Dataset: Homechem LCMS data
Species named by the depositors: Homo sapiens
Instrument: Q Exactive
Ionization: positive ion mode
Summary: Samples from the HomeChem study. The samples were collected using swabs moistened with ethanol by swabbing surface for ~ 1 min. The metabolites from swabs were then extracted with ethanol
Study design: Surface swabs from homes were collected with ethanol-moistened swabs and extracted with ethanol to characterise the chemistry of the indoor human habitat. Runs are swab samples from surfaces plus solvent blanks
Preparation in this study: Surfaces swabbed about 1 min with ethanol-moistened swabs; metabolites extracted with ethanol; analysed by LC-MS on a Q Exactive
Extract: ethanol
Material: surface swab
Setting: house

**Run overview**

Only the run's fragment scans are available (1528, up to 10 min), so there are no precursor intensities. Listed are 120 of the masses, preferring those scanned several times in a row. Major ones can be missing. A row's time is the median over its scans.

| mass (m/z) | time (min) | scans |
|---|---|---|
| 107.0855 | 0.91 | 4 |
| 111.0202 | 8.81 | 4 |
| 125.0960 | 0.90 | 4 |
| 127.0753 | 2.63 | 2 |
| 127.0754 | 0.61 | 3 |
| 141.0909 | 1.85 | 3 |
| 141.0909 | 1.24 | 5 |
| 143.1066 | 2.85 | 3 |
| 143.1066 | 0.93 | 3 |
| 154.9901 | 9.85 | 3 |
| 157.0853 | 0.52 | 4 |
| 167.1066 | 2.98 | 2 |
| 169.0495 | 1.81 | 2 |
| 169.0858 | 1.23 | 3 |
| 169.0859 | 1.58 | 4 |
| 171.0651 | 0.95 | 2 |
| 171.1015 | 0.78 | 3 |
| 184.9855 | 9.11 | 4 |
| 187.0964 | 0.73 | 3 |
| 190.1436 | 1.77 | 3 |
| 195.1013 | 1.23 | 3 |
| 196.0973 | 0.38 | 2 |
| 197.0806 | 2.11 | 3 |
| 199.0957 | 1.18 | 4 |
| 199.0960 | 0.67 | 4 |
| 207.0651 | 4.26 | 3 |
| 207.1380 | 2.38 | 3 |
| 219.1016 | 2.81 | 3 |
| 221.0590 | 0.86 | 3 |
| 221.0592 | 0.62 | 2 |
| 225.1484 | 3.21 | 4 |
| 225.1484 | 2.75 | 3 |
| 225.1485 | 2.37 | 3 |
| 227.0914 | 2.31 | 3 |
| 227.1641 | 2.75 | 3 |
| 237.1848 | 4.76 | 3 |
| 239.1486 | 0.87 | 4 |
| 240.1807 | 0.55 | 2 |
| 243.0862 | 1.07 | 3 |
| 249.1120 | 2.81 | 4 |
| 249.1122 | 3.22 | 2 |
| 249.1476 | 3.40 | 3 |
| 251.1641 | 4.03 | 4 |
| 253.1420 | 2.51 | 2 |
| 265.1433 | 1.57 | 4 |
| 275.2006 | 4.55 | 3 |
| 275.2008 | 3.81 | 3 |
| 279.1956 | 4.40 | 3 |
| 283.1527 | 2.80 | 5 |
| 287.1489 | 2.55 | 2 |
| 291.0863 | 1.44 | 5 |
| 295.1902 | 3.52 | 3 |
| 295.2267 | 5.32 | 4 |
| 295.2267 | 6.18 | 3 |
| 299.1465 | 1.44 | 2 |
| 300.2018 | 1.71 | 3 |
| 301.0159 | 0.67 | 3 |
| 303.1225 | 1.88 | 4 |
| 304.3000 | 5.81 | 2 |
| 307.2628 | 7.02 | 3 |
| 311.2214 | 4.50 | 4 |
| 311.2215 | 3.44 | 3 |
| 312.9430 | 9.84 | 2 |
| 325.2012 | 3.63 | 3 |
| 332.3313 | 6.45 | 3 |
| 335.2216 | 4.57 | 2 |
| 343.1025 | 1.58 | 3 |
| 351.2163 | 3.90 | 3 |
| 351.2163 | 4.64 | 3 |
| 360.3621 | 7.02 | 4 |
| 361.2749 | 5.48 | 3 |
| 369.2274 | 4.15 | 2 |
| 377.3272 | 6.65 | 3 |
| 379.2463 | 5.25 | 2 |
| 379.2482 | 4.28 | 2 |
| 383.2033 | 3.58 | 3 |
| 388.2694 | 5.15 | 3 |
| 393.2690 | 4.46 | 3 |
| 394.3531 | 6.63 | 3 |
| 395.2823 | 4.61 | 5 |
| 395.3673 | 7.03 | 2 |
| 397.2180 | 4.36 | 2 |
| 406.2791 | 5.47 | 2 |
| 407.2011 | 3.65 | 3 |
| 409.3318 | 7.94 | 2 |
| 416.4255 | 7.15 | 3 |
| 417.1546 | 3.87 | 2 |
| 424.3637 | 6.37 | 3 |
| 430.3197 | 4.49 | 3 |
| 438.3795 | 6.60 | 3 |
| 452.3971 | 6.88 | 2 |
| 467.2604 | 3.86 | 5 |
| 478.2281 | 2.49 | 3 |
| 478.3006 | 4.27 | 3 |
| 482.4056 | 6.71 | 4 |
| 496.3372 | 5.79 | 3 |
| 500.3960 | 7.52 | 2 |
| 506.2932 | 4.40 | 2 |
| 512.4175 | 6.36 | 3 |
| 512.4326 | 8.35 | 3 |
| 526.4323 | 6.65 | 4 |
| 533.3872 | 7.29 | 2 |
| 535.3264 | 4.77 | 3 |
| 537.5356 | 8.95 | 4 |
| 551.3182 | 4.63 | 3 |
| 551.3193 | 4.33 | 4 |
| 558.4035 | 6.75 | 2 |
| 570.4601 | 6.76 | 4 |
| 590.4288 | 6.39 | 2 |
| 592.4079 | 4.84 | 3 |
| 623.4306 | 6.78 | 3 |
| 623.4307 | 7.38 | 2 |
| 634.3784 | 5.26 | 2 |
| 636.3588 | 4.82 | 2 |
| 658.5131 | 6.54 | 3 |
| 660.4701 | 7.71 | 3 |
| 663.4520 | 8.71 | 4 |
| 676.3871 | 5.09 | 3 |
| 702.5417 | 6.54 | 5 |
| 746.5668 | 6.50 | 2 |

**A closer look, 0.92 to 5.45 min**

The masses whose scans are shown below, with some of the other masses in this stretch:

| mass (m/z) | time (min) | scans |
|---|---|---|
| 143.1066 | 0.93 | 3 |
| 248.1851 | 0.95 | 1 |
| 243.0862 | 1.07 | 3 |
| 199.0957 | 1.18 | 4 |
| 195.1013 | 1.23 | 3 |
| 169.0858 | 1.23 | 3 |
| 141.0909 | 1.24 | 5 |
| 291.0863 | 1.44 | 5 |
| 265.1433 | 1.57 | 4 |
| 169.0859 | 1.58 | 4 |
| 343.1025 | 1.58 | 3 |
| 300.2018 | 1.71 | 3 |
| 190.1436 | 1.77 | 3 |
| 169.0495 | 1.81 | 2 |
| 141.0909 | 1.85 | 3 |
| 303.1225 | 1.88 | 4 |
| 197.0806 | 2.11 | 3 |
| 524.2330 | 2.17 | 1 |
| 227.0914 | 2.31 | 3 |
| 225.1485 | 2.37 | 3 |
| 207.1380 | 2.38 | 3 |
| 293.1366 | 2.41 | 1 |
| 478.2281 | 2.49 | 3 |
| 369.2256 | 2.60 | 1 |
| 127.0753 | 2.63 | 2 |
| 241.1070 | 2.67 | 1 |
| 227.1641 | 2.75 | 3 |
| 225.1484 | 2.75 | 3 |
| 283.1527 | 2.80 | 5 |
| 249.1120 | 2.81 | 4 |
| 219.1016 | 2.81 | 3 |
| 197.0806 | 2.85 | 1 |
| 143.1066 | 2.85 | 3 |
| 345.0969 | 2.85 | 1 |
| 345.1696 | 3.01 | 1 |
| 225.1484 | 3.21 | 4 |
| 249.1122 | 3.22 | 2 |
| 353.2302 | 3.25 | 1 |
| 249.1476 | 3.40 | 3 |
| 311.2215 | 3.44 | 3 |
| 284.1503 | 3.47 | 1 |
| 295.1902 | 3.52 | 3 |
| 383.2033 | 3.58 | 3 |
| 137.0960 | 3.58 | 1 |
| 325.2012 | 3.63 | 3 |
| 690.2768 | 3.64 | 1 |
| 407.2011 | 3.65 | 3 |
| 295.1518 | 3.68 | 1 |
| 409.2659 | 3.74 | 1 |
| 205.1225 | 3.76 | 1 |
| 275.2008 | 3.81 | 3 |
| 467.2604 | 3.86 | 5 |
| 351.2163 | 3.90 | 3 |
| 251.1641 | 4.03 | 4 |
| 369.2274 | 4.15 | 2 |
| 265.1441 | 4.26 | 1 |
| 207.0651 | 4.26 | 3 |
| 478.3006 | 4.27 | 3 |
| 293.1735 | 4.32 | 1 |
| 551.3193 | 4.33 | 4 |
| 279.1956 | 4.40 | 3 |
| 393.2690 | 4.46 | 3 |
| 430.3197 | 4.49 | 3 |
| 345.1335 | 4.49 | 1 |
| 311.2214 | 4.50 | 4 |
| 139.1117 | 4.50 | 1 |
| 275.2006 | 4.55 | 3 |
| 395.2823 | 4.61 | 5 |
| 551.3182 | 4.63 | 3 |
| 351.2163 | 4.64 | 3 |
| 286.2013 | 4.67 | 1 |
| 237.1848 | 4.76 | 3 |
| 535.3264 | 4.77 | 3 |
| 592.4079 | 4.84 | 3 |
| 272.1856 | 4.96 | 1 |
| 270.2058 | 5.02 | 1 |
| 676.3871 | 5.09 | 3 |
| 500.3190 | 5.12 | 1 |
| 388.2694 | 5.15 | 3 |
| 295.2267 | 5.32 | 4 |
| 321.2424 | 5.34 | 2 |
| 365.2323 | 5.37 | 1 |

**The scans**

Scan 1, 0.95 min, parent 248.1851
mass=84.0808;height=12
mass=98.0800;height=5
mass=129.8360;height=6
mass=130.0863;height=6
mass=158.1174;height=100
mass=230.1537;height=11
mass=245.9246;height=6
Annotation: The ion is C12H26NO4+. Confidence 0.99.
Peaks:
- 158.1174 C8H16NO2+
- 130.0863 C6H12NO2+
- 84.0808 C5H10N+

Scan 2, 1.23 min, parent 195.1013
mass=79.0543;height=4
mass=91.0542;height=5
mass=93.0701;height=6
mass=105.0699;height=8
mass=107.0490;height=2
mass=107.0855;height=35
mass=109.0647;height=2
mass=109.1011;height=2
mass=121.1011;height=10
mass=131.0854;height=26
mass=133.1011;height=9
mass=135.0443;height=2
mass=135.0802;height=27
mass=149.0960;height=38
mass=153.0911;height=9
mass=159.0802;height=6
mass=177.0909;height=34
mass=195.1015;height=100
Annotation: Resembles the [M+H]+ spectrum of Loliolide (CC1(C)CC(O)CC2(C)OC(=O)C=C12, m/z 197.1172); the precursor differs by -H2. So [M+H]+ of C11H14O3. Suggests two fewer hydrogens (one more ring or double bond). The formula is firmer than the structure.
Peaks:
- 195.1015 C11H15O3+ (precursor)
- 177.0909 C11H13O2+
- 159.0802 C11H11O+
- 149.0960 C10H13O+
- 135.0443 C8H7O2+
- 133.1011 C10H13+
- 131.0854 C10H11+
- 109.1011 C8H13+
- 109.0647 C7H9O+
- 107.0855 C8H11+
- 107.0490 C7H7O+
- 105.0699 C8H9+
- 93.0701 C7H9+
- 91.0542 C7H7+
- 79.0543 C6H7+

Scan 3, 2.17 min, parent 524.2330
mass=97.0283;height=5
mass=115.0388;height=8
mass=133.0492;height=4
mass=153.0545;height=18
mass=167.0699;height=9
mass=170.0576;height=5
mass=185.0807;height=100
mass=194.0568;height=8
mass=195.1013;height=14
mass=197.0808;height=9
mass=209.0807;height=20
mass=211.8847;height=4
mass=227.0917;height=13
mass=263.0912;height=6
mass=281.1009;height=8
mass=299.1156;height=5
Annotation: Level 3: related to the [M+NH4]+ ion of Kelampayoside A, COc1cc(OC2OC(COC3OCC(O)(CO)C3O)C(O)C(O)C2O)cc(OC)c1OC, with +C2H4 (+28.0313 Da). Formula C22H34O13, [M+NH4]+. The scaffold is a hypothesis.
Peaks:
- 281.1009 C14H17O6+
- 263.0912 C14H15O5+
- 227.0917 C11H15O5+
- 209.0807 C11H13O4+
- 197.0808 C10H13O4+
- 195.1013 C11H15O3+
- 185.0807 C9H13O4+
- 167.0699 C9H11O3+
- 153.0545 C8H9O3+
- 133.0492 C5H9O4+
- 115.0388 C5H7O3+
- 97.0283 C5H5O2+

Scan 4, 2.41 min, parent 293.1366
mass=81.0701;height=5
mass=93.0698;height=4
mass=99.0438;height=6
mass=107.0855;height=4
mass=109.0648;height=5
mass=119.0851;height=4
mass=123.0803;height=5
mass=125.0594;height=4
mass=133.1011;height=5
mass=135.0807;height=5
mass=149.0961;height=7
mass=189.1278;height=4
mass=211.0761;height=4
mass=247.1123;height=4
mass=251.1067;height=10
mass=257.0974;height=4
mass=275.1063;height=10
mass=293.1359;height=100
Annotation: The ion is C14H22NaO5+. Another ion of the same compound would help confirm this. Confidence 0.93.
Peaks:
- 293.1359 C14H22NaO5+ (precursor)
- 189.1278 C13H17O+
- 149.0961 C10H13O+
- 133.1011 C10H13+
- 125.0594 C7H9O2+
- 119.0851 C9H11+
- 109.0648 C7H9O+
- 107.0855 C8H11+
- 99.0438 C5H7O2+
- 93.0698 C7H9+
- 81.0701 C6H9+

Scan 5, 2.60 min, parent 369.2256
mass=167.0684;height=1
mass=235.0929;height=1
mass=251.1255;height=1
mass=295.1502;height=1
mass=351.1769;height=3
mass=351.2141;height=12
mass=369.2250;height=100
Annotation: Ion C18H34NaO6+, likely [M+Na]+ of C18H34O6; structure open. Confidence 0.97.
Peaks:
- 369.2250 C18H34NaO6+ (precursor)
- 351.2141 C18H32NaO5+
- 251.1255 C12H20NaO4+
- 167.0684 C7H12NaO3+
Candidates for C18H34O6 [M+Na]+, with the chance of each:
- Phloionic acid, O=C(O)CCCCCCCC(O)C(O)CCCCCCCC(=O)O 0.14
- 13-(2,3-dihydroxycyclopentyl)-6,7-dihydroxytridecanoic acid, O=C(O)CCCCC(O)C(O)CCCCCCC1CCC(O)C1O 0.03
- not listed 0.83

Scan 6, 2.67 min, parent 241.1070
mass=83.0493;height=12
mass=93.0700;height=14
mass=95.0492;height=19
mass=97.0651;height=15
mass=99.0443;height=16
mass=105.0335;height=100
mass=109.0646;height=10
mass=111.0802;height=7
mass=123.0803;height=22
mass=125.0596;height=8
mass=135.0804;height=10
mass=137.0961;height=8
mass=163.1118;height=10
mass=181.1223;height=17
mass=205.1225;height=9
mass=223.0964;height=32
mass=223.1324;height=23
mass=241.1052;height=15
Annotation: Ion C12H17O5+, likely [M+H]+ of C12H16O5; structure open. Confidence 0.99. Class: Benzene and substituted derivatives.
Peaks:
- 241.1052 C12H17O5+ (precursor)
- 223.0964 C12H15O4+
- 163.1118 C11H15O+
- 137.0961 C9H13O+
- 125.0596 C7H9O2+
- 111.0802 C7H11O+
- 109.0646 C7H9O+
- 105.0335 C7H5O+
- 99.0443 C5H7O2+
- 97.0651 C6H9O+
- 95.0492 C6H7O+
- 93.0700 C7H9+
- 83.0493 C5H7O+
Candidates for C12H16O5 [M+H]+, with the chance of each:
- [3-hydroxy-2,2-bis(hydroxymethyl)propyl] benzoate, O=C(OCC(CO)(CO)CO)c1ccccc1 0.49
- not listed 0.51

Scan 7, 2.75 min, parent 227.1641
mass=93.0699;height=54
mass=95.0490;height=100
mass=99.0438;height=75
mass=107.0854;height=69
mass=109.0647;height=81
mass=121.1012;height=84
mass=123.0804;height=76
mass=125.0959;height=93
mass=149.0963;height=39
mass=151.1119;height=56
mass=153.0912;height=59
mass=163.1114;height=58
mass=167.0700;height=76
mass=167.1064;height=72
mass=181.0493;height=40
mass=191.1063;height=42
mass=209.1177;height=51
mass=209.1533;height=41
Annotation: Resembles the [M+H]+ spectrum of 5-Dodecanolide (CCCCCCCC1CCCC(=O)O1, m/z 199.1693); the precursor differs by +CO. Ion C13H23O3+, neutral C13H22O3. Treat the relationship as a lead only.
Peaks:
- 209.1533 C13H21O2+
- 167.1064 C10H15O2+
- 163.1114 C11H15O+
- 153.0912 C9H13O2+
- 151.1119 C10H15O+
- 149.0963 C10H13O+
- 109.0647 C7H9O+
- 107.0854 C8H11+
- 95.0490 C6H7O+
- 93.0699 C7H9+

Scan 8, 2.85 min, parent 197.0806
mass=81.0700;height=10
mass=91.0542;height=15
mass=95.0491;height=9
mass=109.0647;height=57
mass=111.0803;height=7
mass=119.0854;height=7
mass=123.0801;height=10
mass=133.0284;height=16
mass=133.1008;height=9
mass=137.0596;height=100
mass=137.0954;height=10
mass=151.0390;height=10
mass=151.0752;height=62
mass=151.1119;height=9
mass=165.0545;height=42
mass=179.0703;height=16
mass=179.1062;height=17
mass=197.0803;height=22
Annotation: Level 3: related to the [M+H-H2O]+ ion of Genipin, COC(=O)C1=COC(O)C2C(CO)=CCC12, with -C (-12.0000 Da). That gives C10H13O4+. The formula is firmer than the structure.
Peaks:
- 197.0803 C10H13O4+ (precursor)
- 179.0703 C10H11O3+
- 165.0545 C9H9O3+
- 151.0752 C9H11O2+
- 137.0596 C8H9O2+
- 119.0854 C9H11+
- 111.0803 C7H11O+
- 109.0647 C7H9O+
- 95.0491 C6H7O+
- 91.0542 C7H7+

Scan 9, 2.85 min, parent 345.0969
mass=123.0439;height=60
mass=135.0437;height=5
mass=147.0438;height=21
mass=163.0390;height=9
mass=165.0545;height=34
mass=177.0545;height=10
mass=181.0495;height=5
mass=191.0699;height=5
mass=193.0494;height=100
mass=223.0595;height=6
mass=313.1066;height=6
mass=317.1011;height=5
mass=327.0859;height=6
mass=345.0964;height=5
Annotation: The ion is C18H17O7+. Confidence 1.00.
Peaks:
- 345.0964 C18H17O7+ (precursor)
- 327.0859 C18H15O6+
- 317.1011 C17H17O6+
- 223.0595 C11H11O5+
- 193.0494 C10H9O4+
- 191.0699 C11H11O3+
- 181.0495 C9H9O4+
- 177.0545 C10H9O3+
- 165.0545 C9H9O3+
- 163.0390 C9H7O3+
- 147.0438 C9H7O2+
- 135.0437 C8H7O2+
- 123.0439 C7H7O2+

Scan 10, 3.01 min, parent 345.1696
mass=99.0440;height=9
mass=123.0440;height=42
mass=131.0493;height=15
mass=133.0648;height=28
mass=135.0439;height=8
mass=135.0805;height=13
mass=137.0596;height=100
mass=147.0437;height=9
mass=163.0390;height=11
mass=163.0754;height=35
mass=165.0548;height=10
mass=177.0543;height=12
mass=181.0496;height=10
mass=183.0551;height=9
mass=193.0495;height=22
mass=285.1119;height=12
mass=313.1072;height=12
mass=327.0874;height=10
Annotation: Ion C20H25O5+, likely [M+H]+ of C20H24O5; structure open. Confidence 0.94.
Peaks:
- 285.1119 C17H17O4+
- 193.0495 C10H9O4+
- 181.0496 C9H9O4+
- 177.0543 C10H9O3+
- 165.0548 C9H9O3+
- 163.0754 C10H11O2+
- 163.0390 C9H7O3+
- 147.0437 C9H7O2+
- 137.0596 C8H9O2+
- 135.0439 C8H7O2+
- 133.0648 C9H9O+
- 131.0493 C9H7O+
- 123.0440 C7H7O2+
- 99.0440 C5H7O2+
Candidates for C20H26O6 [M+H-H2O]+, with the chance of each:
- Secoisolariciresinol, COc1cc(CC(CO)C(CO)Cc2ccc(O)c(OC)c2)ccc1O 0.12
- not listed 0.88

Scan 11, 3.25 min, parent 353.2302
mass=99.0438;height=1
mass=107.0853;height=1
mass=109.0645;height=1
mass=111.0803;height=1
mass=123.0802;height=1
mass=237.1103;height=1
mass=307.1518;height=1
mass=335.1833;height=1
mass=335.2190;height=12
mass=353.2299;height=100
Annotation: Ion C18H34NaO5+, likely [M+Na]+ of C18H34O5; structure open. Confidence 0.98.
Peaks:
- 353.2299 C18H34NaO5+ (precursor)
- 335.2190 C18H32NaO4+
- 237.1103 C11H18NaO4+
- 111.0803 C7H11O+
- 109.0645 C7H9O+
- 107.0853 C8H11+
- 99.0438 C5H7O2+

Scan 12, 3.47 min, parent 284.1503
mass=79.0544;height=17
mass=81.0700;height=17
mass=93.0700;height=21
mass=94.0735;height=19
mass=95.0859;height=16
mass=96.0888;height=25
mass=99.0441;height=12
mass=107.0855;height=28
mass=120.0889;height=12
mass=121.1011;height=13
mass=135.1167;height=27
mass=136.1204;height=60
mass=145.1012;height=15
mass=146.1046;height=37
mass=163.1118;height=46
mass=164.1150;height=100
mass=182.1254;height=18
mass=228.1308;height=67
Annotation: Precursor loses C8H13NO5 to 81.0700. Low-mass fragments fit 163.1118 C11H15O+, 145.1012 C11H13+, 135.1167 C10H15+, 107.0855 C8H11+, 99.0441 C5H7O2+, 95.0859 C7H11+, 93.0700 C7H9+, 81.0700 C6H9+, 79.0544 C6H7+.

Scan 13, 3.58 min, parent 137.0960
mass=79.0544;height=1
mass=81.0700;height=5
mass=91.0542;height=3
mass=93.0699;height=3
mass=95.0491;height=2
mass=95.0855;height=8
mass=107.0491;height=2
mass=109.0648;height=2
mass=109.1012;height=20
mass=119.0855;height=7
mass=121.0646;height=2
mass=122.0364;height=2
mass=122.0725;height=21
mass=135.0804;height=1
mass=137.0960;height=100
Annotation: The ion is C9H13O+. Confidence 1.00.
Peaks:
- 137.0960 C9H13O+ (precursor)
- 122.0725 C8H10O+•
- 121.0646 C8H9O+
- 119.0855 C9H11+
- 109.1012 C8H13+
- 109.0648 C7H9O+
- 107.0491 C7H7O+
- 95.0855 C7H11+
- 95.0491 C6H7O+
- 93.0699 C7H9+
- 91.0542 C7H7+
- 81.0700 C6H9+
- 79.0544 C6H7+

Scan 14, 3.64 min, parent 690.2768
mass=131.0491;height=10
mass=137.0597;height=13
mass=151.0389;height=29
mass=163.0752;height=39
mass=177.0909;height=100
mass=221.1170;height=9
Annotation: Ion C34H44NO14+, likely [M+NH4]+ of C34H40O14; structure open. Confidence 0.99.
Peaks:
- 221.1170 C13H17O3+
- 177.0909 C11H13O2+
- 163.0752 C10H11O2+
- 151.0389 C8H7O3+
- 137.0597 C8H9O2+
- 131.0491 C9H7O+
Candidates for C34H40O14 [M+NH4]+, with the chance of each:
- COc1cc(CC(CO)c2cc(C=CCO)cc(OC)c2OC2OC(COC(=O)c3ccc(O)c(OC)c3)C(O)C(O)C2O)ccc1O 0.05
- COc1cc(OC2OC(COC(=O)c3ccc(O)c(OC)c3)C(O)C(O)C2O)cc(C2Oc3c(OC)cc(CCCO)cc3C2CO)c1 0.05
- COc1cc(C(=O)OCC2OC(OCC3c4cc(CCCO)cc(OC)c4OC3c3ccc(O)c(OC)c3)C(O)C(O)C2O)ccc1O (in silico) 0.04
- not listed 0.86

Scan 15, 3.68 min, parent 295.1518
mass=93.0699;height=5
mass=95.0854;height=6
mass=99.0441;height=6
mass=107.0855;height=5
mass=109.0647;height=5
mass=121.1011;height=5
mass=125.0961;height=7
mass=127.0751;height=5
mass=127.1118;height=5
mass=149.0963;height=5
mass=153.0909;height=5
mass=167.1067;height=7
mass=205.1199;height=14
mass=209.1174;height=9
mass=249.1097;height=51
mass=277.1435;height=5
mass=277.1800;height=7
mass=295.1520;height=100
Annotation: The ion is C14H24NaO5+. Another ion of the same compound would help confirm this. Confidence 0.94.
Peaks:
- 295.1520 C14H24NaO5+ (precursor)
- 249.1097 C12H18NaO4+
- 209.1174 C12H17O3+
- 205.1199 C11H18NaO2+
- 167.1067 C10H15O2+
- 153.0909 C9H13O2+
- 149.0963 C10H13O+
- 127.1118 C8H15O+
- 127.0751 C7H11O2+
- 109.0647 C7H9O+
- 107.0855 C8H11+
- 99.0441 C5H7O2+
- 95.0854 C7H11+
- 93.0699 C7H9+

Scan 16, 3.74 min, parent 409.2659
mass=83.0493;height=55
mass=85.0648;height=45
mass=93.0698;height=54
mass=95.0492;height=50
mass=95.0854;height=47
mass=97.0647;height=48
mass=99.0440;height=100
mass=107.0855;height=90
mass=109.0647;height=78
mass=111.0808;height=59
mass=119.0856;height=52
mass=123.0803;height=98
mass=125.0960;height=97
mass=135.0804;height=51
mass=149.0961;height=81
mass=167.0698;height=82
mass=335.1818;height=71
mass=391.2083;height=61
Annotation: Low-mass fragments fit 149.0961 C10H13O+, 119.0856 C9H11+, 111.0808 C7H11O+, 109.0647 C7H9O+, 107.0855 C8H11+, 99.0440 C5H7O2+, 97.0647 C6H9O+, 95.0854 C7H11+, 95.0492 C6H7O+, 93.0698 C7H9+, 85.0648 C5H9O+, 83.0493 C5H7O+.

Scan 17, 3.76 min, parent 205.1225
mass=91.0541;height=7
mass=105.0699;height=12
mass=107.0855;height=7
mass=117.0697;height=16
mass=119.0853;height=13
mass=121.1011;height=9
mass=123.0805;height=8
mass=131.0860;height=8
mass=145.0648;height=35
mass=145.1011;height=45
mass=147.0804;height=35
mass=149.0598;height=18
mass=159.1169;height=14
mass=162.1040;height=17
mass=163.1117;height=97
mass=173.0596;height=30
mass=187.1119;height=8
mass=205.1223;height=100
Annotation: The ion is C13H17O2+. Confidence 1.00.
Peaks:
- 205.1223 C13H17O2+ (precursor)
- 187.1119 C13H15O+
- 163.1117 C11H15O+
- 162.1040 C11H14O+•
- 159.1169 C12H15+
- 149.0598 C9H9O2+
- 147.0804 C10H11O+
- 145.1011 C11H13+
- 145.0648 C10H9O+
- 131.0860 C10H11+
- 119.0853 C9H11+
- 117.0697 C9H9+
- 107.0855 C8H11+
- 105.0699 C8H9+
- 91.0541 C7H7+

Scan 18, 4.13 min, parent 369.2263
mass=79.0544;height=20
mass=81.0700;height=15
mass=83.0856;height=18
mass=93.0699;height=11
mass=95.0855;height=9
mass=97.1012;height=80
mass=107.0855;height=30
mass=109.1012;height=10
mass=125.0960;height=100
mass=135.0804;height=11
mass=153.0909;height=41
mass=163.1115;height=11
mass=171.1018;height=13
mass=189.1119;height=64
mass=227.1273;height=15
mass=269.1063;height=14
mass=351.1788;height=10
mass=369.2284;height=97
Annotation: Tentative composition C20H33O6+. Another ion of the same compound would help confirm this. Confidence 0.89.
Peaks:
- 369.2284 C20H33O6+ (precursor)
- 227.1273 C12H19O4+
- 189.1119 C9H17O4+
- 171.1018 C9H15O3+
- 163.1115 C11H15O+
- 153.0909 C9H13O2+
- 109.1012 C8H13+
- 107.0855 C8H11+
- 97.1012 C7H13+
- 95.0855 C7H11+
- 93.0699 C7H9+
- 83.0856 C6H11+
- 81.0700 C6H9+
- 79.0544 C6H7+

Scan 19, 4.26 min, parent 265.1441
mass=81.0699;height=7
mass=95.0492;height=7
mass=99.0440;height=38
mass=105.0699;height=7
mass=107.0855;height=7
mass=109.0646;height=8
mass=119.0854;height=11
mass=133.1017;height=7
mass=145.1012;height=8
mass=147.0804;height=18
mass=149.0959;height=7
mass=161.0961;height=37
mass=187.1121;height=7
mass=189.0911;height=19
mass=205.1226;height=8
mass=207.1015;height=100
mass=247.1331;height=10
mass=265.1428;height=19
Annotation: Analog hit: Dihydroartemisinin | CC1CCC2C(C)C(O)OC3OC4(C)CCC1C32OO4 | [M+H-2H2O]+ | delta +15.9949 | +O. Ion formula C15H21O4+. The scaffold is a hypothesis.
Peaks:
- 265.1428 C15H21O4+ (precursor)
- 247.1331 C15H19O3+
- 207.1015 C12H15O3+
- 205.1226 C13H17O2+
- 189.0911 C12H13O2+
- 187.1121 C13H15O+
- 161.0961 C11H13O+
- 149.0959 C10H13O+
- 147.0804 C10H11O+
- 145.1012 C11H13+
- 133.1017 C10H13+
- 119.0854 C9H11+
- 109.0646 C7H9O+
- 107.0855 C8H11+
- 105.0699 C8H9+
- 99.0440 C5H7O2+
- 95.0492 C6H7O+
- 81.0699 C6H9+

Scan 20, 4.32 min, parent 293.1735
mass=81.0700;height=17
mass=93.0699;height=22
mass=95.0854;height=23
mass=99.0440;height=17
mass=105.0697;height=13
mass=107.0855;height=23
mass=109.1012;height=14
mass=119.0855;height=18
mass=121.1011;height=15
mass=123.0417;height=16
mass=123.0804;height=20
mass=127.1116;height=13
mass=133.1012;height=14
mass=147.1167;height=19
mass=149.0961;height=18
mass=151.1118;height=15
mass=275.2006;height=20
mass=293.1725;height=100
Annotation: Ion C15H26NaO4+, likely [M+Na]+ of C15H26O4; structure open. Confidence 0.74.
Peaks:
- 293.1725 C15H26NaO4+ (precursor)
- 151.1118 C10H15O+
- 149.0961 C10H13O+
- 147.1167 C11H15+
- 133.1012 C10H13+
- 127.1116 C8H15O+
- 123.0417 C5H8NaO2+
- 119.0855 C9H11+
- 109.1012 C8H13+
- 107.0855 C8H11+
- 105.0697 C8H9+
- 99.0440 C5H7O2+
- 95.0854 C7H11+
- 93.0699 C7H9+
- 81.0700 C6H9+

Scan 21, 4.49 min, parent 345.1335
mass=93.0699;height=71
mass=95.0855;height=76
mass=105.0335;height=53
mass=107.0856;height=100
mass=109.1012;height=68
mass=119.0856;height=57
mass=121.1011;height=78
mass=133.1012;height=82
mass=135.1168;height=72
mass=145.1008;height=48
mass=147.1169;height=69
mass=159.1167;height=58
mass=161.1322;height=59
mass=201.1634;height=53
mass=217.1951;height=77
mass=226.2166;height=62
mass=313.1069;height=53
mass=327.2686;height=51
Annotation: The ion is C19H21O6+. Another ion of the same compound would help confirm this. Confidence 0.93.
Peaks:
- 313.1069 C18H17O5+
- 161.1322 C12H17+
- 159.1167 C12H15+
- 147.1169 C11H15+
- 145.1008 C11H13+
- 135.1168 C10H15+
- 133.1012 C10H13+
- 119.0856 C9H11+
- 109.1012 C8H13+
- 107.0856 C8H11+
- 105.0335 C7H5O+
- 95.0855 C7H11+
- 93.0699 C7H9+

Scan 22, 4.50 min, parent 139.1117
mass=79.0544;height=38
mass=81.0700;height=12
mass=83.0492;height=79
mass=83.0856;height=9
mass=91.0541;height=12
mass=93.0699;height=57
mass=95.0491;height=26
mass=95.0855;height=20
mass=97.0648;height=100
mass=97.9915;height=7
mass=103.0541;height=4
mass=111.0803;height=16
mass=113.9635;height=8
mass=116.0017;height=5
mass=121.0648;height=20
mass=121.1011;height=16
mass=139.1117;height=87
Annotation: The ion is C9H15O+. Confidence 1.00.
Peaks:
- 139.1117 C9H15O+ (precursor)
- 111.0803 C7H11O+
- 97.0648 C6H9O+
- 95.0855 C7H11+
- 95.0491 C6H7O+
- 93.0699 C7H9+
- 91.0541 C7H7+
- 83.0856 C6H11+
- 83.0492 C5H7O+
- 81.0700 C6H9+
- 79.0544 C6H7+

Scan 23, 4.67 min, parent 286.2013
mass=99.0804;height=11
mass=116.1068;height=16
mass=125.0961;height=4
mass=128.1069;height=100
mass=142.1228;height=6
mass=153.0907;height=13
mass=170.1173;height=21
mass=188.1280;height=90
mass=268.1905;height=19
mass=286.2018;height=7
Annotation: The ion is C15H28NO4+. Confidence 0.99.
Peaks:
- 286.2018 C15H28NO4+ (precursor)
- 268.1905 C15H26NO3+
- 188.1280 C9H18NO3+
- 170.1173 C9H16NO2+
- 153.0907 C9H13O2+
- 142.1228 C8H16NO+
- 128.1069 C7H14NO+
- 116.1068 C6H14NO+
- 99.0804 C6H11O+

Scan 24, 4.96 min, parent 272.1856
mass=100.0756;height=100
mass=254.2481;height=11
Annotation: The ion is C14H26NO4+. Confidence 0.97.
Peaks:
- 100.0756 C5H10NO+

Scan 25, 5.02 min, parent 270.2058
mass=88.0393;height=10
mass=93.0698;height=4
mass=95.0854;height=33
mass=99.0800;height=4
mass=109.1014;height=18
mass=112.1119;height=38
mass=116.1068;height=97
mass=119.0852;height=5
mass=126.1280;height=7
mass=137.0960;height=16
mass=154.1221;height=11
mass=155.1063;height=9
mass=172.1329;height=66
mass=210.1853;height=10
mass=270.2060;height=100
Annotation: Ion C15H28NO3+, likely [M+H]+ of C15H27NO3; structure open. Confidence 0.97. Class: Fatty Acyls.
Peaks:
- 270.2060 C15H28NO3+ (precursor)
- 210.1853 C13H24NO+
- 172.1329 C9H18NO2+
- 155.1063 C9H15O2+
- 154.1221 C9H16NO+
- 137.0960 C9H13O+
- 126.1280 C8H16N+
- 119.0852 C9H11+
- 116.1068 C6H14NO+
- 112.1119 C7H14N+
- 109.1014 C8H13+
- 99.0800 C6H11O+
- 95.0854 C7H11+
- 93.0698 C7H9+
- 88.0393 C3H6NO2+

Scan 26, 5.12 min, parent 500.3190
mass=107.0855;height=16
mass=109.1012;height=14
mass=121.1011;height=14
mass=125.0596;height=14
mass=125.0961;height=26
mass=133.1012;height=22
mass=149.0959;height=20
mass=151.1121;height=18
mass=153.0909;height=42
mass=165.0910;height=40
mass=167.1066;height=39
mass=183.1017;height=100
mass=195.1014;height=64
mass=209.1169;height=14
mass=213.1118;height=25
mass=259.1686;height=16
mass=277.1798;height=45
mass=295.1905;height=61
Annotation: Ion C26H46NO8+, likely [M+NH4]+ of C26H42O8; structure open. Confidence 0.95.
Peaks:
- 295.1905 C17H27O4+
- 277.1798 C17H25O3+
- 259.1686 C17H23O2+
- 213.1118 C11H17O4+
- 209.1169 C12H17O3+
- 195.1014 C11H15O3+
- 183.1017 C10H15O3+
- 167.1066 C10H15O2+
- 165.0910 C10H13O2+
- 153.0909 C9H13O2+
- 151.1121 C10H15O+
- 149.0959 C10H13O+
- 133.1012 C10H13+
- 125.0596 C7H9O2+
- 109.1012 C8H13+
- 107.0855 C8H11+

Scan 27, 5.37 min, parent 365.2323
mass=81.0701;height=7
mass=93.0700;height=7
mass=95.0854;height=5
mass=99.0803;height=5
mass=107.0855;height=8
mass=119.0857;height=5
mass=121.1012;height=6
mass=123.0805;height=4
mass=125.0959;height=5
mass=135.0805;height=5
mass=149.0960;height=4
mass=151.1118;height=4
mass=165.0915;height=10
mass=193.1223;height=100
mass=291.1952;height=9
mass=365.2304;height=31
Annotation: The ion is C21H33O5+. This scan alone may not settle the call. Confidence 0.97.
Peaks:
- 365.2304 C21H33O5+ (precursor)
- 291.1952 C18H27O3+
- 193.1223 C12H17O2+
- 165.0915 C10H13O2+
- 151.1118 C10H15O+
- 149.0960 C10H13O+
- 119.0857 C9H11+
- 107.0855 C8H11+
- 99.0803 C6H11O+
- 95.0854 C7H11+
- 93.0700 C7H9+
- 81.0701 C6H9+

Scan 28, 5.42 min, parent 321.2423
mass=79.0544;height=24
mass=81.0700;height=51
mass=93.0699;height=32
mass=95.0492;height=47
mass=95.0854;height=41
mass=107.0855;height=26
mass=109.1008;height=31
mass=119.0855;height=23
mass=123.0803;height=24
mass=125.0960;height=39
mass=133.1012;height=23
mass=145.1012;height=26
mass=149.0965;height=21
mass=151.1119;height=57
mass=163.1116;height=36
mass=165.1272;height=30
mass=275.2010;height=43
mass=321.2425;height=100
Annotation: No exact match. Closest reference: FA 18:3;O ([M+H]+ 295.2268), shifted by +26.0157 (+C2H2). Likely C20H32O3, observed as [M+H]+. The link is tentative.
Peaks:
- 321.2425 C20H33O3+ (precursor)
- 165.1272 C11H17O+
- 151.1119 C10H15O+
- 149.0965 C10H13O+
- 145.1012 C11H13+
- 133.1012 C10H13+
- 119.0855 C9H11+
- 109.1008 C8H13+
- 107.0855 C8H11+
- 95.0854 C7H11+
- 95.0492 C6H7O+
- 93.0699 C7H9+
- 81.0700 C6H9+
- 79.0544 C6H7+

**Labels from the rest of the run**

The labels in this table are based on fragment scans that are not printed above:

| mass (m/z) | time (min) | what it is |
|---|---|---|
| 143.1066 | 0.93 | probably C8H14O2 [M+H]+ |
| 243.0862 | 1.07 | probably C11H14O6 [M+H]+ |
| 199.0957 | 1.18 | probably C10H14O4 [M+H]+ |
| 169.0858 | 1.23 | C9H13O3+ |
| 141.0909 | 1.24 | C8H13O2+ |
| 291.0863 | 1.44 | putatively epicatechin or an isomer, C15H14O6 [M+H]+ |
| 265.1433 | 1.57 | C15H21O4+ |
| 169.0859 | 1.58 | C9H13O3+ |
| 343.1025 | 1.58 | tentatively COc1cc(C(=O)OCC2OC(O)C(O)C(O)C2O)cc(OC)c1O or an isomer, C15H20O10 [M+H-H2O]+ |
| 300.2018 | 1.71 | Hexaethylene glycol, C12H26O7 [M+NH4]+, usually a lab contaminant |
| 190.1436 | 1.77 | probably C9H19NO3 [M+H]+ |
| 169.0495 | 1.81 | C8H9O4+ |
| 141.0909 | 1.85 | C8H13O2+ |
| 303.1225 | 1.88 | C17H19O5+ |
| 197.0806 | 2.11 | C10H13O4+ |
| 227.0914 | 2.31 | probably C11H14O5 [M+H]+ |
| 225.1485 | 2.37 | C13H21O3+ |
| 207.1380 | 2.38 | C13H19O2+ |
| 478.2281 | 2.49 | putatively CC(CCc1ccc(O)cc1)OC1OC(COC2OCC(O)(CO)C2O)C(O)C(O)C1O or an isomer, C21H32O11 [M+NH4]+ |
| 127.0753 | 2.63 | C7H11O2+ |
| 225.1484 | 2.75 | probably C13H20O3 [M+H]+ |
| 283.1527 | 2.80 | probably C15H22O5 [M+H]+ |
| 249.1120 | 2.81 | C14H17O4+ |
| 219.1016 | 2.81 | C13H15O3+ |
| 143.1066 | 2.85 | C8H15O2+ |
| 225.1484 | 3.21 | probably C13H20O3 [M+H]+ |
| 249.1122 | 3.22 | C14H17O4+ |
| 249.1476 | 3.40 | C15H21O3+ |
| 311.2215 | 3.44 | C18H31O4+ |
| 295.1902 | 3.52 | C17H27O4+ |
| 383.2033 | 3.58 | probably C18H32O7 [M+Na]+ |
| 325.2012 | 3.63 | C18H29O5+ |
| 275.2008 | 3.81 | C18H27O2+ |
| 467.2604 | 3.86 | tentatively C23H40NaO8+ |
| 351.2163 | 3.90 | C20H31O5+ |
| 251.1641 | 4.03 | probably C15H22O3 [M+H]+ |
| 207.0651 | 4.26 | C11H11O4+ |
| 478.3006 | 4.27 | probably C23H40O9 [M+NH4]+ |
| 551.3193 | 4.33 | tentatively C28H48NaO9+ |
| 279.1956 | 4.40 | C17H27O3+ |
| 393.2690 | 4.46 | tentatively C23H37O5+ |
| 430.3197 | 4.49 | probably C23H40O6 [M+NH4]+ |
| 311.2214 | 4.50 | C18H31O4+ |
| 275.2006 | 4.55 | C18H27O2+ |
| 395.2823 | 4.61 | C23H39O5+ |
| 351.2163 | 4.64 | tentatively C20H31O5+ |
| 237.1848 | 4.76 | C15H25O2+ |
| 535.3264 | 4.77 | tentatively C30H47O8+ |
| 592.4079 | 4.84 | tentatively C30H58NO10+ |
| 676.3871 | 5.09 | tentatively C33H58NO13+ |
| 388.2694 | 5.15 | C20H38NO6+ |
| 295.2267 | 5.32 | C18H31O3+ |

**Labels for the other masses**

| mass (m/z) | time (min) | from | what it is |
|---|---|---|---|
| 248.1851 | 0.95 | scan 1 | C12H26NO4+ |
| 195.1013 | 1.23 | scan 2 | probably C11H14O3 [M+H]+ |
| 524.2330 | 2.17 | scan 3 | probably C22H34O13 [M+NH4]+ |
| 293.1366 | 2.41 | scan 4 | probably C14H22NaO5+ |
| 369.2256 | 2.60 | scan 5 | probably C18H34O6 [M+Na]+ |
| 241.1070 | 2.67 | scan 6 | probably C12H16O5 [M+H]+ |
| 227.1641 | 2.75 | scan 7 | probably C13H22O3 [M+H]+ |
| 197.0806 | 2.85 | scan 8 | C10H13O4+ |
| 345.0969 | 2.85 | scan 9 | C18H17O7+ |
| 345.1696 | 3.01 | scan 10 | probably C20H24O5 [M+H]+ |
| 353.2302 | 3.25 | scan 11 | probably C18H34O5 [M+Na]+ |
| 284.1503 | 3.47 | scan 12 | no label |
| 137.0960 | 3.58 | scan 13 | C9H13O+ |
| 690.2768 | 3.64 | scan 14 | probably C34H40O14 [M+NH4]+ |
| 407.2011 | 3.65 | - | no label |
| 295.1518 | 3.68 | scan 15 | probably C14H24NaO5+ |
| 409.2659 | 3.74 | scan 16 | no label |
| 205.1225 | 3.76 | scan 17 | C13H17O2+ |
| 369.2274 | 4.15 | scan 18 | tentatively C20H33O6+ |
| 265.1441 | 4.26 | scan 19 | C15H21O4+ |
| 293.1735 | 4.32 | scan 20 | probably C15H26O4 [M+Na]+ |
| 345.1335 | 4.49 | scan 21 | probably C19H21O6+ |
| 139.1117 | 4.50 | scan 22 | C9H15O+ |
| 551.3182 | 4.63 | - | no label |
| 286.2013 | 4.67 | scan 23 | C15H28NO4+ |
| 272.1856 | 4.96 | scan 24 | C14H26NO4+ |
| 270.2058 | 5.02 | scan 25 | probably C15H27NO3 [M+H]+ |
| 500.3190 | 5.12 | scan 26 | probably C26H42O8 [M+NH4]+ |
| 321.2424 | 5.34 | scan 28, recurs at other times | probably C20H32O3 [M+H]+ (perhaps background, or a peak's tail) |
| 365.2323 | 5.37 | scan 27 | probably C21H33O5+ |